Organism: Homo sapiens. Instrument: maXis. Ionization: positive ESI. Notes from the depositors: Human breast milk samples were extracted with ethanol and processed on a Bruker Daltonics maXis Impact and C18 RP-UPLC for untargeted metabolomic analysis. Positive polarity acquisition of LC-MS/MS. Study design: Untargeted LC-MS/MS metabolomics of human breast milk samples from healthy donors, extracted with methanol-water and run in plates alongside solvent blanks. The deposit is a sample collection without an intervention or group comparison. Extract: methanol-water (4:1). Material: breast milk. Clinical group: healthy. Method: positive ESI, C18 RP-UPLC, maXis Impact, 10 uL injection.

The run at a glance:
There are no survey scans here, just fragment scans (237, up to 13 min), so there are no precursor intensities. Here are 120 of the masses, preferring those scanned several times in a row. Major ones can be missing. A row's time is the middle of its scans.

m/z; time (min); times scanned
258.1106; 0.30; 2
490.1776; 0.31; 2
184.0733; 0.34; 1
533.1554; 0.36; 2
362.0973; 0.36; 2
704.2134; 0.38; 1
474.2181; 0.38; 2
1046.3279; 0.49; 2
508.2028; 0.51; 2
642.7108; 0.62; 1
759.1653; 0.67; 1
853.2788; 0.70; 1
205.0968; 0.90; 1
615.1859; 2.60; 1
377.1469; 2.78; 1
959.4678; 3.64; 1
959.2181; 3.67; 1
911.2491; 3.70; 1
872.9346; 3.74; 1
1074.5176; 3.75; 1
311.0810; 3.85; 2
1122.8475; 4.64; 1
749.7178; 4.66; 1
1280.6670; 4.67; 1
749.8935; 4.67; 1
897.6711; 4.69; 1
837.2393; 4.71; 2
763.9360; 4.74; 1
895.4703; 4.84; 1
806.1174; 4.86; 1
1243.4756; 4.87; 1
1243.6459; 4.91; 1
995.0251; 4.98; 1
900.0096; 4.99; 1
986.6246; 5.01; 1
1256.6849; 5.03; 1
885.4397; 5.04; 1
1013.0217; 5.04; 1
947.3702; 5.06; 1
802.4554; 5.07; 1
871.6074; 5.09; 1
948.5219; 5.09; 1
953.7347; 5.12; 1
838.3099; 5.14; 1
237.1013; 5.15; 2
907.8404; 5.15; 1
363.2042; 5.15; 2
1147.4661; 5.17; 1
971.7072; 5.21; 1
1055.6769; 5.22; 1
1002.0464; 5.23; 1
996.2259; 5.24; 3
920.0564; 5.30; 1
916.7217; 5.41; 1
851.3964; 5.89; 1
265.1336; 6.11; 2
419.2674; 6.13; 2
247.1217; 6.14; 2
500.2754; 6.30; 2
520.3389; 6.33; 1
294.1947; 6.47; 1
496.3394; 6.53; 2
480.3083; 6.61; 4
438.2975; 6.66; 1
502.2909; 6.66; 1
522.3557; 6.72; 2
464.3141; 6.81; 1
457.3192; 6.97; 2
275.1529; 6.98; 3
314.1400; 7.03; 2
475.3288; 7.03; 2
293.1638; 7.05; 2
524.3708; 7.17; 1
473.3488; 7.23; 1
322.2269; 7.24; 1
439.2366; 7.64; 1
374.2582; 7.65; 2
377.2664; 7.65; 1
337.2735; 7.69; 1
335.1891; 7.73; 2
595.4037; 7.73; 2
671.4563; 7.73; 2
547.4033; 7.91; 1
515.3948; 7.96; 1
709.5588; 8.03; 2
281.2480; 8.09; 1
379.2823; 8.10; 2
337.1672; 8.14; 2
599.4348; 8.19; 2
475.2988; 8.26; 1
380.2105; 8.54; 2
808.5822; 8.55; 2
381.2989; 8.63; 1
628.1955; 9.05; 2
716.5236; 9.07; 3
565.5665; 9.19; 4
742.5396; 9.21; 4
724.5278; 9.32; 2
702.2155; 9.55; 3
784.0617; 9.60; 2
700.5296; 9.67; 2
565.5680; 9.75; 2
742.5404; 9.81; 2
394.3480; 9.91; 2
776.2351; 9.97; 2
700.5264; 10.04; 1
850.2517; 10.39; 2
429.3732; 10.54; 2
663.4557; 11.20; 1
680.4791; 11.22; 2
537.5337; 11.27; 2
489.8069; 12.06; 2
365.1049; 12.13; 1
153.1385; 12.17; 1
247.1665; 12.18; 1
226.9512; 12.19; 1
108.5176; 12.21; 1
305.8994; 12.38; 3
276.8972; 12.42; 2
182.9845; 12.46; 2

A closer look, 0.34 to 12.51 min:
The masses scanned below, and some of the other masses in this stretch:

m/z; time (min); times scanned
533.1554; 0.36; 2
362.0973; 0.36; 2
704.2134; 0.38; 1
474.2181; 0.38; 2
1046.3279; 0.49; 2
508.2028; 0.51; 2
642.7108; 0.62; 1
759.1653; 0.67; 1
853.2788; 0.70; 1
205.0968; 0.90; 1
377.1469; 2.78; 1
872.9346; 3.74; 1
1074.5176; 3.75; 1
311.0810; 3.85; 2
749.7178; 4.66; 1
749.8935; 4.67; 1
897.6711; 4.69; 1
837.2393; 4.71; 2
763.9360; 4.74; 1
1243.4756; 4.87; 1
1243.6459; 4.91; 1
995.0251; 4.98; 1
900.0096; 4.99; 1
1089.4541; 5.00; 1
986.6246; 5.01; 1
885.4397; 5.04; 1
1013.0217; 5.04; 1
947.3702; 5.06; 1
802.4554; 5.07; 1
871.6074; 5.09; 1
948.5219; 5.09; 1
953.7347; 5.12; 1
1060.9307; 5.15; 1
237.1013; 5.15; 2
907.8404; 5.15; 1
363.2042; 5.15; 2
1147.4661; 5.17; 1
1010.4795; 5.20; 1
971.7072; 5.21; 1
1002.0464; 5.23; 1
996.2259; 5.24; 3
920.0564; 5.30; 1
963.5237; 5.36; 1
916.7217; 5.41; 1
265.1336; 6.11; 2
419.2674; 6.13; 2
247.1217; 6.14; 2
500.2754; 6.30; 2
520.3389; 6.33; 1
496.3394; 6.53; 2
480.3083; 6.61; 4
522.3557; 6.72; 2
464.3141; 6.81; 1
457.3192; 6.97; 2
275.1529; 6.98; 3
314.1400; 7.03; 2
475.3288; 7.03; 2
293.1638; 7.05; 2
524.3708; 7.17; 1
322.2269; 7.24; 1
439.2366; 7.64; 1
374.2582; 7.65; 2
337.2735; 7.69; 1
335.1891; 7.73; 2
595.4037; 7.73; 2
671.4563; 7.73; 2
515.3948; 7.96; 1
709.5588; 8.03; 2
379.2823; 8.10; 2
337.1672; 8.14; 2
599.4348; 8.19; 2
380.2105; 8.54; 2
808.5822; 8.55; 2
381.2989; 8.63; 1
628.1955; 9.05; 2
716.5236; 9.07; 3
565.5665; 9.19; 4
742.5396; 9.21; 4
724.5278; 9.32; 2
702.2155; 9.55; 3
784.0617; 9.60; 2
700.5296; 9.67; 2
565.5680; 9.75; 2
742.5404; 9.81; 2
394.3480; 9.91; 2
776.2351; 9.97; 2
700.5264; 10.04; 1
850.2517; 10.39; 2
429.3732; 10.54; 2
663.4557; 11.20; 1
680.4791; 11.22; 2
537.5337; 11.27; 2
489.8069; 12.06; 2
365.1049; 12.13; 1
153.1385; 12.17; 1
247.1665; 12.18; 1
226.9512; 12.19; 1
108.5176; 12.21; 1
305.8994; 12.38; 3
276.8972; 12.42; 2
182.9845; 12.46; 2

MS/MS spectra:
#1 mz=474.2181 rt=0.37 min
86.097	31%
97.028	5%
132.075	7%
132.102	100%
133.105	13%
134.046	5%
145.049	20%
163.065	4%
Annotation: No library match. Formula: undetermined. Small ions: 132.102 C6H14NO2+, 86.097 C5H12N+. Commonly read as 86.097 (leucine or isoleucine immonium), though other structures fit.

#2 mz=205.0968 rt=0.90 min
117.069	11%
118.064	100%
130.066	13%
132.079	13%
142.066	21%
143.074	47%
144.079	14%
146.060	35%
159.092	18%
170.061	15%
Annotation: Likely formula C11H12N2O2 ([M+H]+, ion C11H13N2O2+). A better scan would help confirm this. Estimated probability 0.92.
Annotated peaks: 117.069 = C9H9+ (C2H4N2O2 lost); 130.066 = C9H8N+ (C2H5NO2 lost); 142.066 = C10H8N+ (CH5NO2 lost); 143.074 = C10H9N+•; 146.060 = C9H8NO+ (C2H5NO lost); 159.092 = C10H11N2+ (CH2O2 lost); 170.061 = C11H8NO+ (H2O + NH3 lost)

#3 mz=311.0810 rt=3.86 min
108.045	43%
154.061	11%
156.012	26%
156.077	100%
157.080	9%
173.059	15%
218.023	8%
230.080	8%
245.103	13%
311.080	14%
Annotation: Likely Sulfadimethoxine, COc1cc(NS(=O)(=O)c2ccc(N)cc2)nc(OC)n1 (C12H14N4O4S, [M+H]+). Estimated probability 0.78. Class: Benzene and substituted derivatives.
Annotated peaks: 108.045 = C6H6NO+; 154.061 = C6H8N3O2+ (piece *Nc1cc(OC)nc(OC)n1); 156.012 = C6H6NO2S+ (piece *S(=O)(=O)c1ccc(N)cc1); 156.077 = C6H10N3O2+ (piece *Nc1cc(OC)nc(OC)n1); 173.059 = C9H7N3O+•; 218.023 = C6H8N3O4S+ (piece *S(=O)(=O)Nc1cc(OC)nc(OC)n1); 245.103 = C12H13N4O2+ (H2O2S lost); 311.080 = C12H15N4O4S+ precursor
Chance of each structure for C12H14N4O4S [M+H]+: 78% Sulfadimethoxine, COc1cc(NS(=O)(=O)c2ccc(N)cc2)nc(OC)n1; 9% sulphamoprine, COc1cc(OC)nc(NS(=O)(=O)c2ccc(N)cc2)n1; 5% Sulfadoxine, COc1ncnc(NS(=O)(=O)c2ccc(N)cc2)c1OC; 8% not listed

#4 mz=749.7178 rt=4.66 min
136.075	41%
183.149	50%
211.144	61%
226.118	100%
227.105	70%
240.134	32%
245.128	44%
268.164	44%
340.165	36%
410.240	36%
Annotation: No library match. Formula: undetermined.

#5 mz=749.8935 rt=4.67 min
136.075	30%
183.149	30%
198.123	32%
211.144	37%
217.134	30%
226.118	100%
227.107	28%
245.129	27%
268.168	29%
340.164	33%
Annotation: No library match. Formula: undetermined.

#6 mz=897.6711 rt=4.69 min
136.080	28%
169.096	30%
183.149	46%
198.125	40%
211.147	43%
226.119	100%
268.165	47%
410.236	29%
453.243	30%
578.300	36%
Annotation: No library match. Formula: undetermined.

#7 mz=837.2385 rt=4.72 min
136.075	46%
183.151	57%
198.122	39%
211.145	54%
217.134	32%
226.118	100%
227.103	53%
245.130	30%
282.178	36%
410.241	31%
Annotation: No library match. Formula: undetermined.

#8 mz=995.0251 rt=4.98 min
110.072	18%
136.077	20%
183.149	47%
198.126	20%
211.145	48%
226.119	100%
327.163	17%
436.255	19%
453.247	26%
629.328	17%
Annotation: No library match. Formula: undetermined. Small ions: 136.077 C8H10NO+. Commonly read as 136.077 (tyrosine immonium), though other structures fit.

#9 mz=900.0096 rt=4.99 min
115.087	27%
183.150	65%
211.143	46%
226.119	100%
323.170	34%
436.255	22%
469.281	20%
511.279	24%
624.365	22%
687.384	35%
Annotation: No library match. Formula: undetermined. Small ions: 115.087 C5H11N2O+.

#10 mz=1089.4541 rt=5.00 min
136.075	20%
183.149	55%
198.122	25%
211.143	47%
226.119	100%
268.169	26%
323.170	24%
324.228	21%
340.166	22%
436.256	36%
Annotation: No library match. Formula: undetermined.

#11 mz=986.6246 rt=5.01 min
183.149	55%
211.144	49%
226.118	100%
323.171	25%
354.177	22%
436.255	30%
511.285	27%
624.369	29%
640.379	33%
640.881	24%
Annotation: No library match. Formula: undetermined.

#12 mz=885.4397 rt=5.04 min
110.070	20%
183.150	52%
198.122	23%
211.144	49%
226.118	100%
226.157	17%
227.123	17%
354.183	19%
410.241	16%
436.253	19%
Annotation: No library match. Formula: undetermined.

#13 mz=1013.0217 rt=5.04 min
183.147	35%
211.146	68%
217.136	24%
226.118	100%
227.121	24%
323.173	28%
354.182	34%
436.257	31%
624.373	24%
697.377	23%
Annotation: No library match. Formula: undetermined.

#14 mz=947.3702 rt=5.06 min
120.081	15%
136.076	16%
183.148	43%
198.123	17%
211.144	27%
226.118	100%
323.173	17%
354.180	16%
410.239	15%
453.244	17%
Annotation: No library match. Formula: undetermined. Small ions: 136.076 C8H10NO+, 120.081 C8H10N+. Commonly read as 136.076 (tyrosine immonium), though other structures fit.

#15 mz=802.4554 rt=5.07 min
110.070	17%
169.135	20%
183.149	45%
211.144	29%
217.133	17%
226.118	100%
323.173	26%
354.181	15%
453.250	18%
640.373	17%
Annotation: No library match. Formula: undetermined.

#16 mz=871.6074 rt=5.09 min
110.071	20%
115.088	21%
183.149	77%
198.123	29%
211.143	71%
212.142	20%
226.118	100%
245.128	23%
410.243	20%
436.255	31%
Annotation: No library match. Formula: undetermined. Small ions: 115.088 C5H11N2O+, 110.071 C5H8N3+. Commonly read as 110.071 (histidine immonium), though other structures fit.

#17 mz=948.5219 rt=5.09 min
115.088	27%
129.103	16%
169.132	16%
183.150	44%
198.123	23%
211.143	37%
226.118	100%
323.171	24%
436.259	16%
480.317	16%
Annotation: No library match. Formula: undetermined. Small ions: 129.103 C6H13N2O+, 115.088 C5H11N2O+.

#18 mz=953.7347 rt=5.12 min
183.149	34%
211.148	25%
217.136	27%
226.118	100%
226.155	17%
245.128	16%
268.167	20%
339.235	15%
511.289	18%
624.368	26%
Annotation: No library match. Formula: undetermined.

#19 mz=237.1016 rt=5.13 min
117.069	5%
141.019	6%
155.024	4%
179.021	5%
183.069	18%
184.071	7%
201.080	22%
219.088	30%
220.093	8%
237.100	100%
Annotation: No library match. Formula: undetermined. Precursor loses 2 H2O to 201.080, 3 H2O to 183.069.

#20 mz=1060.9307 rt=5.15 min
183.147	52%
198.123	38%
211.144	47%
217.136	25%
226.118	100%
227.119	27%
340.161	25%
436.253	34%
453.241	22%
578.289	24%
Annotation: Ion formula probably C69H122NO6+. A better scan would help confirm this. Some main peaks are unassigned, so the spectrum may be mixed.

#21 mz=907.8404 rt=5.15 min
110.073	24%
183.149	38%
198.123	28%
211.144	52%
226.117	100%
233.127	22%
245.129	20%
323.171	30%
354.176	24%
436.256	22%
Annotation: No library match. Formula: undetermined.

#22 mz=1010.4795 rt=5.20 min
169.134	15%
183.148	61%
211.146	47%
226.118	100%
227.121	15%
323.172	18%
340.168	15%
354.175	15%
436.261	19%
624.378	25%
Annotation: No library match. Formula: undetermined. Small ions: 169.134 C9H17N2O+.

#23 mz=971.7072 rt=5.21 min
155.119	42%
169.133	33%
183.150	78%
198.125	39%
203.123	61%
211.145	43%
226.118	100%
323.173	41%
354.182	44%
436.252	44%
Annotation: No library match. Formula: undetermined. Small ions: 155.119 C8H15N2O+.

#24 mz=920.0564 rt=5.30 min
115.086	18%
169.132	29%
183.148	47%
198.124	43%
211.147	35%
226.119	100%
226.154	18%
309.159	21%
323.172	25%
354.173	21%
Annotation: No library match. Formula: undetermined. Small ions: 115.086 C5H11N2O+.

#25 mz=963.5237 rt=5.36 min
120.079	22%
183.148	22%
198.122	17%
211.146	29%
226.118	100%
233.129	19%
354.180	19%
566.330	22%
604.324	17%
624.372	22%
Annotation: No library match. Formula: undetermined.

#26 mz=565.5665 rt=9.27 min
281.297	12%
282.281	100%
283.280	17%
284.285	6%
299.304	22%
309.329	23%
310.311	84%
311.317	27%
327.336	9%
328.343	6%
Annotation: [M+H]+ of C36H72N2O2; probably N-[2-(hexadecanoylamino)ethyl]octadecanamide, CCCCCCCCCCCCCCCCCC(=O)NCCNC(=O)CCCCCCCCCCCCCCC or a near isomer. Estimated probability 0.74. Class: Fatty Acyls. A better scan would help confirm this.
Annotated peaks: 282.281 = C18H36NO+; 310.311 = C20H40NO+; 327.336 = C20H43N2O+

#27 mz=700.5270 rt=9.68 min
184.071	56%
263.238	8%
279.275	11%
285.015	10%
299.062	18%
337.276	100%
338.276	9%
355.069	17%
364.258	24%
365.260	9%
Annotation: The ion is C39H75NO7P+.

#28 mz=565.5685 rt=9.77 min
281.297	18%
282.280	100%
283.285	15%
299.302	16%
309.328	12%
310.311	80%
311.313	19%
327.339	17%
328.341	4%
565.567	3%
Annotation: [M+H]+ of C36H72N2O2; probably N-[2-(hexadecanoylamino)ethyl]octadecanamide, CCCCCCCCCCCCCCCCCC(=O)NCCNC(=O)CCCCCCCCCCCCCCC or a near isomer. Estimated probability 0.73. Class: Fatty Acyls.
Annotated peaks: 281.297 = C18H37N2+; 282.280 = C18H36NO+; 309.328 = C20H41N2+; 310.311 = C20H40NO+; 327.339 = C20H43N2O+; 565.567 = C36H73N2O2+ precursor

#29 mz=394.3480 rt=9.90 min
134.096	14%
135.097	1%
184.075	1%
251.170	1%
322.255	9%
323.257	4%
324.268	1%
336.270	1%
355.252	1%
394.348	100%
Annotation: [M+H]+ of C28H43N; probably DODPA, CC(C)(C)CC(C)(C)c1ccc(Nc2ccc(C(C)(C)CC(C)(C)C)cc2)cc1 or a near isomer. Estimated probability 0.76. Class: Benzene and substituted derivatives. A better scan would help confirm this.
Annotated peaks: 134.096 = C9H12N+; 322.255 = C23H32N+ (C5H12 lost); 324.268 = C23H34N+ (C5H10 lost); 336.270 = C24H34N+ (C4H10 lost); 394.348 = C28H44N+ precursor
Chance of each structure for C28H43N [M+H]+: 43% DODPA, CC(C)(C)CC(C)(C)c1ccc(Nc2ccc(C(C)(C)CC(C)(C)C)cc2)cc1; 12% CCCCCC(C)(C)c1ccc(Nc2ccc(C(C)(C)CCCCC)cc2)cc1; 4% CCC(C)(C)C(C)(C)c1ccc(Nc2ccc(C(C)(C)C(C)(C)CC)cc2)cc1; 3% CCCC(C)C(C)(C)c1ccc(Nc2ccc(C(C)(C)C(C)CCC)cc2)cc1; 38% not listed

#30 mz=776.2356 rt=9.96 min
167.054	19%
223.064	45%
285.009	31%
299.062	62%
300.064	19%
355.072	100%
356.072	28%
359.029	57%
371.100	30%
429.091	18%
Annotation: Reads as siloxane background ion. Estimated probability 0.95.

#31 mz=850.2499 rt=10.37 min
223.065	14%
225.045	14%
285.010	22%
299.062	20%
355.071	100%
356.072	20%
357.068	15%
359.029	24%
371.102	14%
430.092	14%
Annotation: Reads as siloxane background ion. Estimated probability 0.95.

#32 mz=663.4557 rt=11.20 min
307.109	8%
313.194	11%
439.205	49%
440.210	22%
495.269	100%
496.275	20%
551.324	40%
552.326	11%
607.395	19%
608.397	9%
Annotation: Likely Tris(2,4-di-tert-butylphenyl)phosphate, CC(C)(C)c1ccc(OP(=O)(Oc2ccc(C(C)(C)C)cc2C(C)(C)C)Oc2ccc(C(C)(C)C)cc2C(C)(C)C)c(C(C)(C)C)c1 (C42H63O4P, [M+H]+). Estimated probability 0.82. Class: Organic phosphoric acids and derivatives.
Annotated peaks: 307.109 = C16H20O4P+; 439.205 = C26H32O4P+; 495.269 = C30H40O4P+ (C12H24 lost); 607.395 = C38H56O4P+ (C4H8 lost)
Chance of each structure for C42H63O4P [M+H]+: 82% Tris(2,4-di-tert-butylphenyl)phosphate, CC(C)(C)c1ccc(OP(=O)(Oc2ccc(C(C)(C)C)cc2C(C)(C)C)Oc2ccc(C(C)(C)C)cc2C(C)(C)C)c(C(C)(C)C)c1; 18% not listed

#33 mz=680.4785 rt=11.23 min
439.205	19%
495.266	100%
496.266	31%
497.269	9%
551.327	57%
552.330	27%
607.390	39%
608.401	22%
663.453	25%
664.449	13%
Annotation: Likely Tris(2,4-di-tert-butylphenyl)phosphate, CC(C)(C)c1ccc(OP(=O)(Oc2ccc(C(C)(C)C)cc2C(C)(C)C)Oc2ccc(C(C)(C)C)cc2C(C)(C)C)c(C(C)(C)C)c1 (C42H63O4P, [M+NH4]+). Estimated probability 0.79. Class: Organic phosphoric acids and derivatives.
Annotated peaks: 439.205 = C26H32O4P+; 495.266 = C30H40O4P+ (C12H27N lost); 551.327 = C34H48O4P+ (C8H19N lost); 607.390 = C38H56O4P+ (C4H11N lost); 608.401 = C38H57O4P+•; 663.453 = C42H64O4P+ (NH3 lost); 664.449 = C41H63NO4P+ (CH4 lost)
Chance of each structure for C42H63O4P [M+NH4]+: 79% Tris(2,4-di-tert-butylphenyl)phosphate, CC(C)(C)c1ccc(OP(=O)(Oc2ccc(C(C)(C)C)cc2C(C)(C)C)Oc2ccc(C(C)(C)C)cc2C(C)(C)C)c(C(C)(C)C)c1; 21% not listed

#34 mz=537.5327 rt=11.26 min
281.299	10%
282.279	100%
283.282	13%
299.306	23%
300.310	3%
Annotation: [M+H]+ of C34H68N2O2; a weak lead is N-[2-(hexadecanoylamino)ethyl]hexadecanamide, CCCCCCCCCCCCCCCC(=O)NCCNC(=O)CCCCCCCCCCCCCCC or something close to it. A better scan would help confirm this. Estimated probability 0.68.
Annotated peaks: 282.279 = C18H36NO+; 299.306 = C18H39N2O+

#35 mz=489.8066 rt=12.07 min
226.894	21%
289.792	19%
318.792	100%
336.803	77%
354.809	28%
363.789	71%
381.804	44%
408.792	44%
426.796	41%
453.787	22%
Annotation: Reads as inorganic or metal-containing ion. Estimated probability 0.80.

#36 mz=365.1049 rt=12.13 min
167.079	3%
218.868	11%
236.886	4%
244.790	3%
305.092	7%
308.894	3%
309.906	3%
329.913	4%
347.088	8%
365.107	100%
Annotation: Ion formula probably C12H22NaO11+. A better scan would help confirm this.

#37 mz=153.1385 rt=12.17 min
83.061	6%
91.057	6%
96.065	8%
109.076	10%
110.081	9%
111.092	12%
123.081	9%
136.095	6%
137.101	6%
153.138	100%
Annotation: The ion is C9H17N2+.

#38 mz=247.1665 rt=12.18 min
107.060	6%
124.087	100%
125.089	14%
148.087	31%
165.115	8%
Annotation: The ion is C12H19N6+. A better scan would help confirm this. Estimated probability 0.97.
Annotated peaks: 107.060 = C6H7N2+ (C6H12N4 lost); 124.087 = C6H10N3+ (C6H9N3 lost); 148.087 = C8H10N3+ (C4H9N3 lost); 165.115 = C8H13N4+ (C4H6N2 lost)

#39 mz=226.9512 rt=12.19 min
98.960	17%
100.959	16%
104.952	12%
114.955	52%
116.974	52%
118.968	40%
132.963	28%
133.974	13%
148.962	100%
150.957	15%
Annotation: Reads as salt cluster ion. Estimated probability 0.80.

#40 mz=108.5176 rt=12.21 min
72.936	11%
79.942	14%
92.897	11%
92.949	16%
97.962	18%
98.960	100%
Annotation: Reads as inorganic or metal-containing ion. Estimated probability 0.80.

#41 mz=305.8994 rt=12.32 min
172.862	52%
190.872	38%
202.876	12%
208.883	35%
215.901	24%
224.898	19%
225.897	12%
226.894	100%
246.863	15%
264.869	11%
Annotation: Reads as inorganic or metal-containing ion. Estimated probability 0.80.

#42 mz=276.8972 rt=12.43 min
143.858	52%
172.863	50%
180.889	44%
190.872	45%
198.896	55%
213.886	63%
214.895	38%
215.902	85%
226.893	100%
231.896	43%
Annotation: Reads as inorganic or metal-containing ion. Estimated probability 0.80.

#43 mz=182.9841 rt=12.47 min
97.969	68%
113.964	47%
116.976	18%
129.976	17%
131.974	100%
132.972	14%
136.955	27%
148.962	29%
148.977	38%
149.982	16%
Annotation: Reads as inorganic or metal-containing ion. Estimated probability 0.80.

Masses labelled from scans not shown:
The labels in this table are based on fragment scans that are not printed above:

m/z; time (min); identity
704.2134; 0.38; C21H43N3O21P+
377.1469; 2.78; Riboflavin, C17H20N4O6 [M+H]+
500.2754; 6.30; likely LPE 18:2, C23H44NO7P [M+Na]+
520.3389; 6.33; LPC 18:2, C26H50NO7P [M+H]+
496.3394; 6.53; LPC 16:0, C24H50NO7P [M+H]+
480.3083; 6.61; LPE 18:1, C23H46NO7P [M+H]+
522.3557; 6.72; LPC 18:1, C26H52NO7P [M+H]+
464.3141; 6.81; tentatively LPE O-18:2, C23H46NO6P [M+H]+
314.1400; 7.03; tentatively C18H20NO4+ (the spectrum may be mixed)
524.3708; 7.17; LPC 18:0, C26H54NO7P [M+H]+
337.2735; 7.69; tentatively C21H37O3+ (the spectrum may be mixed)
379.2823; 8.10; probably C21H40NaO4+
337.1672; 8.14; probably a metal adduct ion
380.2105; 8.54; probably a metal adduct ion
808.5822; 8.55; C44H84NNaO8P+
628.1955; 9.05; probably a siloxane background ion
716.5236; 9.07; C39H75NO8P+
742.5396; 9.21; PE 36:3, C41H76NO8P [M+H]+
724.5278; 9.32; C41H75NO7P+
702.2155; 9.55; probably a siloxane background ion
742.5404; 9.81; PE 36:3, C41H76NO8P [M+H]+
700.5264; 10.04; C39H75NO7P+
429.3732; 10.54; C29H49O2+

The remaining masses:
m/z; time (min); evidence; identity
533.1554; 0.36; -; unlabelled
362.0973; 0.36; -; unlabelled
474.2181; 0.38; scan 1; unlabelled
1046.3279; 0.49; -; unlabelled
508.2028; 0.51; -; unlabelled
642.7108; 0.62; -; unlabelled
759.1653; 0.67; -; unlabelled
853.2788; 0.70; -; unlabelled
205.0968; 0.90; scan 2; probably C11H12N2O2 [M+H]+
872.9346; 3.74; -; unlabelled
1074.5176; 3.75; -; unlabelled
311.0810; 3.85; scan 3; likely Sulfadimethoxine, C12H14N4O4S [M+H]+, often an added standard
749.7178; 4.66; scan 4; unlabelled
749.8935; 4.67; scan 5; unlabelled
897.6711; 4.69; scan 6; unlabelled
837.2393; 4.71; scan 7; unlabelled
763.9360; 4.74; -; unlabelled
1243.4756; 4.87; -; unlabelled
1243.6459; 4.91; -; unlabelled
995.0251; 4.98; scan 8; unlabelled
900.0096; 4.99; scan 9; unlabelled
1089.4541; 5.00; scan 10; unlabelled
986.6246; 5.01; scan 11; unlabelled
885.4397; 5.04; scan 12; unlabelled
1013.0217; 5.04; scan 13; unlabelled
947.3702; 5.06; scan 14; unlabelled
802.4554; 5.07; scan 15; unlabelled
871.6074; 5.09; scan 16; unlabelled
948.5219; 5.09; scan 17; unlabelled
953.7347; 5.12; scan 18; unlabelled
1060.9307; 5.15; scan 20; tentatively C69H122NO6+ (the spectrum may be mixed)
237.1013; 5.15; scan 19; unlabelled
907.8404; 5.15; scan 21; unlabelled
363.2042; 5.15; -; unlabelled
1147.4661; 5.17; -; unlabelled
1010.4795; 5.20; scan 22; unlabelled
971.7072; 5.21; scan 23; unlabelled
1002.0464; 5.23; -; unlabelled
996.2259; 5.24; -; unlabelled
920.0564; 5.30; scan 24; unlabelled
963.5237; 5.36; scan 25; unlabelled
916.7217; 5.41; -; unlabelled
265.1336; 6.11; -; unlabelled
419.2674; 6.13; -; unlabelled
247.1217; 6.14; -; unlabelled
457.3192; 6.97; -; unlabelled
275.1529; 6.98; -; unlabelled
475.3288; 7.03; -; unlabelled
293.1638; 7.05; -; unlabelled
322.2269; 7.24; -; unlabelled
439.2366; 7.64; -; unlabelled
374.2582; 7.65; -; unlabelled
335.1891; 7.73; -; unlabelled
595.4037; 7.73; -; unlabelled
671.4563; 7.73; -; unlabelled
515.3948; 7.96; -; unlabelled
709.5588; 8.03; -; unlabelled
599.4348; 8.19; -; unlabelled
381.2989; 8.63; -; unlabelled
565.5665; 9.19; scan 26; likely N-[2-(hexadecanoylamino)ethyl]octadecanamide or an isomer, C36H72N2O2 [M+H]+, usually a lab contaminant
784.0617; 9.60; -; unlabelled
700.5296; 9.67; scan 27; probably C39H75NO7P+
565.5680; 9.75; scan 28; likely N-[2-(hexadecanoylamino)ethyl]octadecanamide or an isomer, C36H72N2O2 [M+H]+, usually a lab contaminant
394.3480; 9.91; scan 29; likely DODPA or an isomer, C28H43N [M+H]+, usually a lab contaminant
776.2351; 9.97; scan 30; probably a siloxane background ion
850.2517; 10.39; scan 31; probably a siloxane background ion
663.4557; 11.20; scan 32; likely Tris(2,4-di-tert-butylphenyl)phosphate, C42H63O4P [M+H]+, usually a lab contaminant
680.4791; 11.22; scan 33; likely Tris(2,4-di-tert-butylphenyl)phosphate, C42H63O4P [M+NH4]+, usually a lab contaminant
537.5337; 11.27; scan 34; tentatively N-[2-(hexadecanoylamino)ethyl]hexadecanamide or an isomer, C34H68N2O2 [M+H]+, usually a lab contaminant
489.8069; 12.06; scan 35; probably an inorganic or metal-containing ion
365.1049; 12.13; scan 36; tentatively C12H22NaO11+
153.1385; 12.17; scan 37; probably C9H17N2+
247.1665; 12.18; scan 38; probably C12H19N6+
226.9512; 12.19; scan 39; probably a salt cluster ion
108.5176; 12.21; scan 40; probably an inorganic or metal-containing ion
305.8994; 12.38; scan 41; probably an inorganic or metal-containing ion
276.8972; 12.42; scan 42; probably an inorganic or metal-containing ion
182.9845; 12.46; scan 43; probably an inorganic or metal-containing ion